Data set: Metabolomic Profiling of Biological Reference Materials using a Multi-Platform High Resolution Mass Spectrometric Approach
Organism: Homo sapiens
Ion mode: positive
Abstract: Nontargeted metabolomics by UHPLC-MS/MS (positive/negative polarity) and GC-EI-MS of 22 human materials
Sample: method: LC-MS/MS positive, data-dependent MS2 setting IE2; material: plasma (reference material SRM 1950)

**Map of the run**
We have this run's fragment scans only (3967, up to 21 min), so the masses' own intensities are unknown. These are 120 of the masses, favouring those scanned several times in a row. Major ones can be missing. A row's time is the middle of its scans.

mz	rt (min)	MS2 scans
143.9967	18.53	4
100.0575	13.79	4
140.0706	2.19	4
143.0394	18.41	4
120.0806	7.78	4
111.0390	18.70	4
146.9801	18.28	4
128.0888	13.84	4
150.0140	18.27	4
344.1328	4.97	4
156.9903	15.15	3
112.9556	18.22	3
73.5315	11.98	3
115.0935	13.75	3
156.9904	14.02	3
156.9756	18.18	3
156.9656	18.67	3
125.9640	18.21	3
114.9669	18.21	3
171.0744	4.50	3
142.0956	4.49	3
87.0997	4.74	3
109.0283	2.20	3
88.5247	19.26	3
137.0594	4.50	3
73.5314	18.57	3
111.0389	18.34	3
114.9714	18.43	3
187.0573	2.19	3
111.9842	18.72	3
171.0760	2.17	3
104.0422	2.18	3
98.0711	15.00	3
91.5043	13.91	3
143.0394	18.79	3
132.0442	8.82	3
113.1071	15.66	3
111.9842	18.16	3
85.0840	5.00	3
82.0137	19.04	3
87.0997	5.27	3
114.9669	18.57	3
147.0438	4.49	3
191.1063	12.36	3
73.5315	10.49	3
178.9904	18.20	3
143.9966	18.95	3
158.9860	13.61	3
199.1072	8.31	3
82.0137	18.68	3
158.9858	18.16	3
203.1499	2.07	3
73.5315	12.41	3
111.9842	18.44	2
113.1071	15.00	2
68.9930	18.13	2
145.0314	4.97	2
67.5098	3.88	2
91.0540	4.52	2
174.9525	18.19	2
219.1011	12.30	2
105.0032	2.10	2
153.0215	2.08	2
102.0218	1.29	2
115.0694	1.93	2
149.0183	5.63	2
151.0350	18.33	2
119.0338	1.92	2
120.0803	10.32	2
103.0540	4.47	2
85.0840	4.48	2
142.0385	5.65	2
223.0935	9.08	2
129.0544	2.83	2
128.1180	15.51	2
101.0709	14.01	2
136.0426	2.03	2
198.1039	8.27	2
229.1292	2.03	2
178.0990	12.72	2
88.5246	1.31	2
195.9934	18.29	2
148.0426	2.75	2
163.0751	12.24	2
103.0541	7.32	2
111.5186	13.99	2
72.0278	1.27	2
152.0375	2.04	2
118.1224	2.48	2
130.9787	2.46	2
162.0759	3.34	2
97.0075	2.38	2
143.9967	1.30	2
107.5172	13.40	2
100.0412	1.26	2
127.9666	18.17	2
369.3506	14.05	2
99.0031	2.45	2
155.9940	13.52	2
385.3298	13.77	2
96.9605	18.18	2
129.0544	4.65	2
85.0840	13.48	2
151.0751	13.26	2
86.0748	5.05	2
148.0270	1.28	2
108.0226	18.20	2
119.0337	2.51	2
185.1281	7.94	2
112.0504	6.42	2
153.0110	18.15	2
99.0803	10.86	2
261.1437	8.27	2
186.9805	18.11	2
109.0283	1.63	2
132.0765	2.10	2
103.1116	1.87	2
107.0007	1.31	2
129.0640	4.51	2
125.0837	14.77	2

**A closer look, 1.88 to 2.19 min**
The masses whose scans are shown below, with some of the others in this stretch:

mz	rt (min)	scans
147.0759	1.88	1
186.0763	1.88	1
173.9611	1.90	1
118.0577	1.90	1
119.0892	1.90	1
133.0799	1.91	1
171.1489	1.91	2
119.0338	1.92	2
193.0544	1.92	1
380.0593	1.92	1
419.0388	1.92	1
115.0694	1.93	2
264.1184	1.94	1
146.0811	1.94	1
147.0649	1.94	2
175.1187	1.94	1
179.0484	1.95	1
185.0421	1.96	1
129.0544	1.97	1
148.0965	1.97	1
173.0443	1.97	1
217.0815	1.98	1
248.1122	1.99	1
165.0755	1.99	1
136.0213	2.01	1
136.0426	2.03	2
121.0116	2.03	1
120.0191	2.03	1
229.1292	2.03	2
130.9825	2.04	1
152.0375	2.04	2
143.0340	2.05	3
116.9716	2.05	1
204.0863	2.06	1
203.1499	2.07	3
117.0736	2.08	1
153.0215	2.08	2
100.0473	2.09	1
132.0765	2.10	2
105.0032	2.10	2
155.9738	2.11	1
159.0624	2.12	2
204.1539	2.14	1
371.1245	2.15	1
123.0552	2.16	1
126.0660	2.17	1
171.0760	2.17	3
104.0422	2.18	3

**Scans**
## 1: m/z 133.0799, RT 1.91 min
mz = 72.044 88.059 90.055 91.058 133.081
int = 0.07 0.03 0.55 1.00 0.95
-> Composition C4H10N3O2+; not identified further. What was isolated is the M+1 isotope of that ion.

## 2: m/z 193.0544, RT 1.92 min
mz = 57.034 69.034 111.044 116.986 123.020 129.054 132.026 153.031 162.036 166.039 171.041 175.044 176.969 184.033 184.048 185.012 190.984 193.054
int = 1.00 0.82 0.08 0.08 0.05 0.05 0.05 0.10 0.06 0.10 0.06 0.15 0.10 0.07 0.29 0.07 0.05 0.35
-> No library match. No confident formula. Precursor loses H2O to 175.044. By mass alone: 69.034 C4H5O+, 57.034 C3H5O+.

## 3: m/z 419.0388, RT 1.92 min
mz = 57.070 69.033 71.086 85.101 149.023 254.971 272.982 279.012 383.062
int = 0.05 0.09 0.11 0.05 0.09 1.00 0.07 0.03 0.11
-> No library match. No confident formula. Precursor loses HCl to 383.062. By mass alone: 71.086 C5H11+, 69.033 C4H5O+.

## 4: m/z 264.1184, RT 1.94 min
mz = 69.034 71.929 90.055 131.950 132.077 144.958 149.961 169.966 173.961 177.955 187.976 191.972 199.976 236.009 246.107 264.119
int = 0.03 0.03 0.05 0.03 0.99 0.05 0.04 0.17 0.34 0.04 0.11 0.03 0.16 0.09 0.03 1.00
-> Ion formula probably C9H18N3O6+. Confidence 0.55.
Fragment ions: 90.055 C3H8NO2+ | 132.077 C4H10N3O2+ | 264.119 C9H18N3O6+ (precursor)
Ranked candidates for C9H17N3O6 [M+H]+: 0.13 Creatine riboside, CN(CC(=O)O)C(N)=NC1OC(CO)C(O)C1O | 0.04 CN(CC(=O)OC(C=O)C(O)C(O)CO)C(=N)N | 0.83 not listed

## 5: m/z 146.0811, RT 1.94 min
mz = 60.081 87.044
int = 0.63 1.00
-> Ion C6H12NO3+, likely [M+H]+ of C6H11NO3; structure open. Confidence 0.82.
Fragment ions: 60.081 C3H10N+ (loss of C3H2O3) | 87.044 C4H7O2+ (loss of C2H5NO)

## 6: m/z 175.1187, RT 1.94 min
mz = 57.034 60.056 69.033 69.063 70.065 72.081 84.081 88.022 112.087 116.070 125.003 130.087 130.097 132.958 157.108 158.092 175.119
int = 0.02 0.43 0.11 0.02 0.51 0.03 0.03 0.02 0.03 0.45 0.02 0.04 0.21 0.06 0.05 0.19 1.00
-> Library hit: Arginine; C6H14N4O2; [M+H]+; C(CCC(N)C(=O)O)NC(=N)N.
Fragment ions: 70.065 C4H8N+ | 72.081 C4H10N+ | 112.087 C5H10N3+ (loss of CH5NO2) | 116.070 C5H10NO2+ (loss of CH5N3) | 130.097 C5H12N3O+ (loss of CH3NO) | 157.108 C6H13N4O+ (loss of H2O) | 158.092 C6H12N3O2+ (loss of NH3) | 175.119 C6H15N4O2+ (precursor)

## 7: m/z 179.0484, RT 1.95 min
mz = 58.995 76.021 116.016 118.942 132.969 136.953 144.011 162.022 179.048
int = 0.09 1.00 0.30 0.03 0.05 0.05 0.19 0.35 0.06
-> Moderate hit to Cys-gly, NC(CS)C(O)=NCC(=O)O; C5H10N2O3S as [M+H]+. The formula is firmer than the structure.
Fragment ions: 58.995 C2H3S+ | 76.021 C2H6NS+ | 116.016 C4H6NOS+ (loss of CH5NO2) | 144.011 C5H6NO2S+ (loss of H2O + NH3) | 162.022 C5H8NO3S+ (loss of NH3) | 179.048 C5H11N2O3S+ (precursor)

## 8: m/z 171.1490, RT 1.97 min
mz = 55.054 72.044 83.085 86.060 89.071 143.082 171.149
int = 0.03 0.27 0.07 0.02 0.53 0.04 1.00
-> Ion C9H19N2O+, likely [M+H]+ of C9H18N2O; structure open. Confidence 0.89.
Fragment ions: 55.054 C4H7+ | 72.044 C3H6NO+ (loss of C6H13N) | 83.085 C6H11+ (loss of C3H8N2O) | 89.071 C3H9N2O+ (loss of C6H10) | 171.149 C9H19N2O+ (precursor)
Ranked candidates for C9H18N2O [M+H]+: 0.28 3-Cyclohexyl-1,1-dimethylurea, CN(C)C(=O)NC1CCCCC1 | 0.72 not listed

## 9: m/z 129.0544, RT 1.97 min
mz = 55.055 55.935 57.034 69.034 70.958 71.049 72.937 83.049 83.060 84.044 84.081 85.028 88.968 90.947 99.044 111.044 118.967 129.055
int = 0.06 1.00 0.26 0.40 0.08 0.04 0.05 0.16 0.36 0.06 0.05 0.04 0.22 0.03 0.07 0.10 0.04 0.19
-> Composition C6H9O3+; not identified further.

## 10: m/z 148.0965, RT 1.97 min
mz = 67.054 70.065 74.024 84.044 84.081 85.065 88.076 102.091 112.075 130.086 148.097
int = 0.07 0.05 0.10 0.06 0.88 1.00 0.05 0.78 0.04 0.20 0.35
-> Composition C6H14NO3+; not identified further. Confidence 1.00.
Fragment ions: 67.054 C5H7+ | 70.065 C4H8N+ (loss of C2H6O3) | 74.024 C2H4NO2+ (loss of C4H10O) | 84.044 C4H6NO+ | 84.081 C5H10N+ (loss of CH2O2 + H2O) | 85.065 C5H9O+ (loss of CH5NO2) | 88.076 C4H10NO+ (loss of C2H4O2) | 102.091 C5H12NO+ (loss of CH2O2) | 112.075 C6H10NO+ (loss of 2 H2O) | 130.086 C6H12NO2+ (loss of H2O) | 148.097 C6H14NO3+ (precursor)

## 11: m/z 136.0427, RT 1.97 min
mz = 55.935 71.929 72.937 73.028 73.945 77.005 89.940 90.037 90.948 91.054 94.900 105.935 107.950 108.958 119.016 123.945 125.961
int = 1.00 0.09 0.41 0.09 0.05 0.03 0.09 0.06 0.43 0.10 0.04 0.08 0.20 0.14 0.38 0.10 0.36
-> Composition C4H10NO2S+; not identified further. This scan alone may not settle the call. Much of the strong signal is not assigned to this ion.

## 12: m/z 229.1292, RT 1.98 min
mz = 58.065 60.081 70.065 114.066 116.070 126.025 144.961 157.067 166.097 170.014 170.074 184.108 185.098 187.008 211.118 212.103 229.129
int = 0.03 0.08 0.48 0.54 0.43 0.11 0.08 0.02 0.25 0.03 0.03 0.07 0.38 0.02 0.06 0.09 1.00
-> Formula C9H16N4O3, ion [M+H]+. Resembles N(delta)-(5-Methyl-4-oxo-2-imidazolin-2-yl)ornithine (CC1N=C(NCCCC(N)C(=O)O)NC1=O) but not peak for peak; possibly an isomer. The isomer Cc1[nH]c(NCCCC(N)C(=O)O)nc1O fits about as well.
Fragment ions: 70.065 C4H8N+ | 114.066 C4H8N3O+ | 116.070 C5H10NO2+ | 166.097 C8H12N3O+ (loss of CH5NO2) | 184.108 C8H14N3O2+ (loss of CH3NO) | 211.118 C9H15N4O2+ (loss of H2O) | 212.103 C9H14N3O3+ (loss of NH3) | 229.129 C9H17N4O3+ (precursor)

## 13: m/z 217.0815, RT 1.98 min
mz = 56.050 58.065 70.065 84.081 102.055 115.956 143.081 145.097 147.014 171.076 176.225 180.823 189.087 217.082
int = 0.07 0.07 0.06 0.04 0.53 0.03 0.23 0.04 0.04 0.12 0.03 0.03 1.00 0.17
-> Ion C8H13N2O5+, likely [M+H]+ of C8H12N2O5; structure open. Confidence 0.88.
Fragment ions: 56.050 C3H6N+ | 58.065 C3H8N+ | 70.065 C4H8N+ | 84.081 C5H10N+ | 102.055 C4H8NO2+ | 143.081 C6H11N2O2+ (loss of C2H2O3) | 171.076 C7H11N2O3+ (loss of CH2O2) | 189.087 C7H13N2O4+ (loss of CO) | 217.082 C8H13N2O5+ (precursor)
Ranked candidates: 0.19 2-[4-(carboxymethyl)-3-oxopiperazin-1-yl]acetic acid, O=C(O)CN1CCN(CC(=O)O)C(=O)C1 as [M+H]+ | 0.13 Ethylenediaminetriacetic acid, O=C(O)CNCCN(CC(=O)O)CC(=O)O as [M+H-H2O]+ | 0.03 CC(C(=O)O)N1CC(C(=O)O)NCC1=O as [M+H]+ (in silico) | 0.65 not listed

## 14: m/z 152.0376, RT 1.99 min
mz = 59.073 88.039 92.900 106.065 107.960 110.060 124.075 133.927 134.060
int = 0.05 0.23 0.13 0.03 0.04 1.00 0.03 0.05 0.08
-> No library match. No confident formula. By mass alone: 88.039 C3H6NO2+.

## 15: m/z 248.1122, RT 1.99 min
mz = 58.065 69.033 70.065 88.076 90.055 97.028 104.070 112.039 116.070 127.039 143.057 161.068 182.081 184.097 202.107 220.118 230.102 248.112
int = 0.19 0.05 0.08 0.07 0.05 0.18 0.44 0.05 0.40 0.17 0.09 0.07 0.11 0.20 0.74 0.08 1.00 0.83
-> Composition C10H18NO6+; not identified further. Confidence 0.99.
Fragment ions: 58.065 C3H8N+ | 69.033 C4H5O+ | 70.065 C4H8N+ | 88.076 C4H10NO+ | 90.055 C3H8NO2+ | 97.028 C5H5O2+ | 104.070 C4H10NO2+ | 112.039 C5H6NO2+ | 116.070 C5H10NO2+ | 127.039 C6H7O3+ | 182.081 C9H12NO3+ | 184.097 C9H14NO3+ (loss of CH2O2 + H2O) | 202.107 C9H16NO4+ (loss of CH2O2) | 220.118 C9H18NO5+ (loss of CO) | 230.102 C10H16NO5+ (loss of H2O) | 248.112 C10H18NO6+ (precursor)
Ranked candidates for C10H19NO7 [M+H-H2O]+: 0.22 CCC(NCC(=O)C(O)C(O)C(O)CO)C(=O)O | 0.05 CC(C)(NCC(=O)C(O)C(O)C(O)CO)C(=O)O (in silico) | 0.04 CCC(NCC1(O)OC(CO)C(O)C1O)C(=O)O (in silico) | 0.69 not listed

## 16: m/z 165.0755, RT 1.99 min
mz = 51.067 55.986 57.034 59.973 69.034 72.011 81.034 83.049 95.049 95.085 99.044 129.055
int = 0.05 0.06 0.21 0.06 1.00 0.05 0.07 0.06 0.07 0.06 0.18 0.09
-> Ion C6H13O5+, likely [M+H]+ of C6H12O5; structure open. Confidence 0.92.
Fragment ions: 57.034 C3H5O+ | 69.034 C4H5O+ | 81.034 C5H5O+ | 83.049 C5H7O+ | 99.044 C5H7O2+ | 129.055 C6H9O3+ (loss of 2 H2O)
Ranked candidates for C6H12O5 [M+H]+: 0.10 2-[(1R)-1,2-dihydroxyethyl]oxolane-3,4-diol, OCC(O)C1OCC(O)C1O | 0.10 Arabino-2-deoxyhexose, OCC1OC(O)CC(O)C1O | 0.04 2,4-bis(hydroxymethyl)-1,3-dioxan-5-ol, OCC1OCC(O)C(CO)O1 | 0.76 not listed

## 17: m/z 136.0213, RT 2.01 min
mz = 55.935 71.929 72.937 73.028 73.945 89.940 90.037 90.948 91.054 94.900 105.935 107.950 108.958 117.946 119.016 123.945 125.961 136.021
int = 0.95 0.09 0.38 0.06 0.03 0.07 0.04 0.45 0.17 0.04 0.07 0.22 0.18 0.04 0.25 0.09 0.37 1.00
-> Reads as inorganic or metal-containing ion. Confidence 0.80.

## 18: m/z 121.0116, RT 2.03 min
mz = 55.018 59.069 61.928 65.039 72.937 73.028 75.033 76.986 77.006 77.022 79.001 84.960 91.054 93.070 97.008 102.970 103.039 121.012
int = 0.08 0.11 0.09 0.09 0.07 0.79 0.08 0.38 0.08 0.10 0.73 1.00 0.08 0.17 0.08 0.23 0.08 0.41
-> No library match. No confident formula. Precursor loses C2H2O to 79.001, CO2 to 77.022. By mass alone: 73.028 C3H5O2+.

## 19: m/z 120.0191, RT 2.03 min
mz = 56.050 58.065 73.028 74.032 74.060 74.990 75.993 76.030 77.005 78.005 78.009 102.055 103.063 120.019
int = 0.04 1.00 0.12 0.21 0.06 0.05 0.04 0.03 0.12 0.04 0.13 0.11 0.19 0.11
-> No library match. No confident formula. Precursor loses C2H2O to 78.009.

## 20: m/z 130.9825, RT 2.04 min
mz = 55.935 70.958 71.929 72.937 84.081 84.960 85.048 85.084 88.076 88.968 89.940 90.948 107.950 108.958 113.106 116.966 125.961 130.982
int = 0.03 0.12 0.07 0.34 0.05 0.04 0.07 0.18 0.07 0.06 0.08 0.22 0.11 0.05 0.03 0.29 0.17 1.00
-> Reads as inorganic or metal-containing ion. Confidence 0.80.

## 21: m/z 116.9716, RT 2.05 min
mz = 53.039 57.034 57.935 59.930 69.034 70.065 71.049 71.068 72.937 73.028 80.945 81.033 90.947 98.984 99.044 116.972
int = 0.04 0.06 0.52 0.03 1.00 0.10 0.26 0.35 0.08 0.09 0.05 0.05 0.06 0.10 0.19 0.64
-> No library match. No confident formula.

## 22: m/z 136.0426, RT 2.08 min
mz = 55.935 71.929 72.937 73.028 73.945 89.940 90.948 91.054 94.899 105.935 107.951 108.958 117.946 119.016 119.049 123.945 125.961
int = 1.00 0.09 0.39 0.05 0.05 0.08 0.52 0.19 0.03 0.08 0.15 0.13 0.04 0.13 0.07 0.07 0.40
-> Composition C4H10NO2S+; not identified further. This scan alone may not settle the call. Much of the strong signal is not assigned to this ion.

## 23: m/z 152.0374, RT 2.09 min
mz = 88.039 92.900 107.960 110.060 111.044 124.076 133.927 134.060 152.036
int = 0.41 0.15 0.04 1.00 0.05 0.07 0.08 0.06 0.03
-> Ion formula probably C4H10NO3S+. The call may need more than this one scan.

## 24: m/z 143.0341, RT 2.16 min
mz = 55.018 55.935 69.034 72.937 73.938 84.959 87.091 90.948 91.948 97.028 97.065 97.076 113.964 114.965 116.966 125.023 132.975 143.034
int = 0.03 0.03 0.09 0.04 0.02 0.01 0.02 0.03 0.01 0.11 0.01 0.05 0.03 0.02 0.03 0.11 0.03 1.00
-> Ion C6H7O4+, likely [M+H]+ of C6H6O4; structure open.

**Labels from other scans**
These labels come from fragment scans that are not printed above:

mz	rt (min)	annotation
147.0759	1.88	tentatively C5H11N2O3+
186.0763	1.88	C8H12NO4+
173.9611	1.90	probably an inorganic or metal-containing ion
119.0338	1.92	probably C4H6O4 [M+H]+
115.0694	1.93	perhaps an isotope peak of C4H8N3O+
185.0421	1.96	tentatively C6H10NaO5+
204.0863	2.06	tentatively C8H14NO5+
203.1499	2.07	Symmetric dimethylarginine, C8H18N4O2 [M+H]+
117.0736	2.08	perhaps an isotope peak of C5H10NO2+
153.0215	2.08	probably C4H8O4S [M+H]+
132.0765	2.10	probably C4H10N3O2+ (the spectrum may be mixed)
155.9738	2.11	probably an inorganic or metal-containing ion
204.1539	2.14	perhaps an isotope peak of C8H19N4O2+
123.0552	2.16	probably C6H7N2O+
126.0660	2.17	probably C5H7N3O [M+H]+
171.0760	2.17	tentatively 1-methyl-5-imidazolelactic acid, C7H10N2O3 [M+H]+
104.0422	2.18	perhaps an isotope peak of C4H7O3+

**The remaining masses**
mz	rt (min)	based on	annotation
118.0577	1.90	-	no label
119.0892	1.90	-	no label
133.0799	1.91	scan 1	perhaps an isotope peak of C4H10N3O2+
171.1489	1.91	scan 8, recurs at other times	probably C9H18N2O [M+H]+ (perhaps background, or a peak's tail)
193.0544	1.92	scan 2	no label
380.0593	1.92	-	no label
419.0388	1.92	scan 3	no label
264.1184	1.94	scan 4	tentatively C9H18N3O6+
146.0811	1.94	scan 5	probably C6H11NO3 [M+H]+
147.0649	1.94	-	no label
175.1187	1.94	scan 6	putatively Arginine, C6H14N4O2 [M+H]+
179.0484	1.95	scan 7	tentatively Cys-gly or an isomer, C5H10N2O3S [M+H]+
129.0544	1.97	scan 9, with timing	probably [M+H-2H2O]+ of the molecule that gives 165.0755 (C6H12O5)
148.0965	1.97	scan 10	C6H14NO3+
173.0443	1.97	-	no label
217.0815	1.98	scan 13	probably C8H12N2O5 [M+H]+
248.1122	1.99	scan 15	C10H18NO6+
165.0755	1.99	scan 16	probably C6H12O5 [M+H]+
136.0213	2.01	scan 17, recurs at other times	probably an inorganic or metal-containing ion (perhaps background, or a peak's tail)
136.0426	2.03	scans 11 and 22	probably C4H10NO2S+ (the spectrum may be mixed)
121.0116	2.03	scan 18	no label
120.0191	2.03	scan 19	no label
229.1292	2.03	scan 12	tentatively N(delta)-(5-Methyl-4-oxo-2-imidazolin-2-yl)ornithine or an isomer, C9H16N4O3 [M+H]+
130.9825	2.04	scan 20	probably an inorganic or metal-containing ion
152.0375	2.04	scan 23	tentatively C4H10NO3S+
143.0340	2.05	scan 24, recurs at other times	probably C6H6O4 [M+H]+ (perhaps background, or a peak's tail)
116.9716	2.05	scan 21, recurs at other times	no label (perhaps background, or a peak's tail)
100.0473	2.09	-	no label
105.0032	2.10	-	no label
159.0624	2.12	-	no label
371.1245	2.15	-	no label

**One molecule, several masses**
- At 1.99 min, 2 masses probably come from one molecule, C6H12O5: 165.0755 [M+H]+ and 129.0544 [M+H-2H2O]+.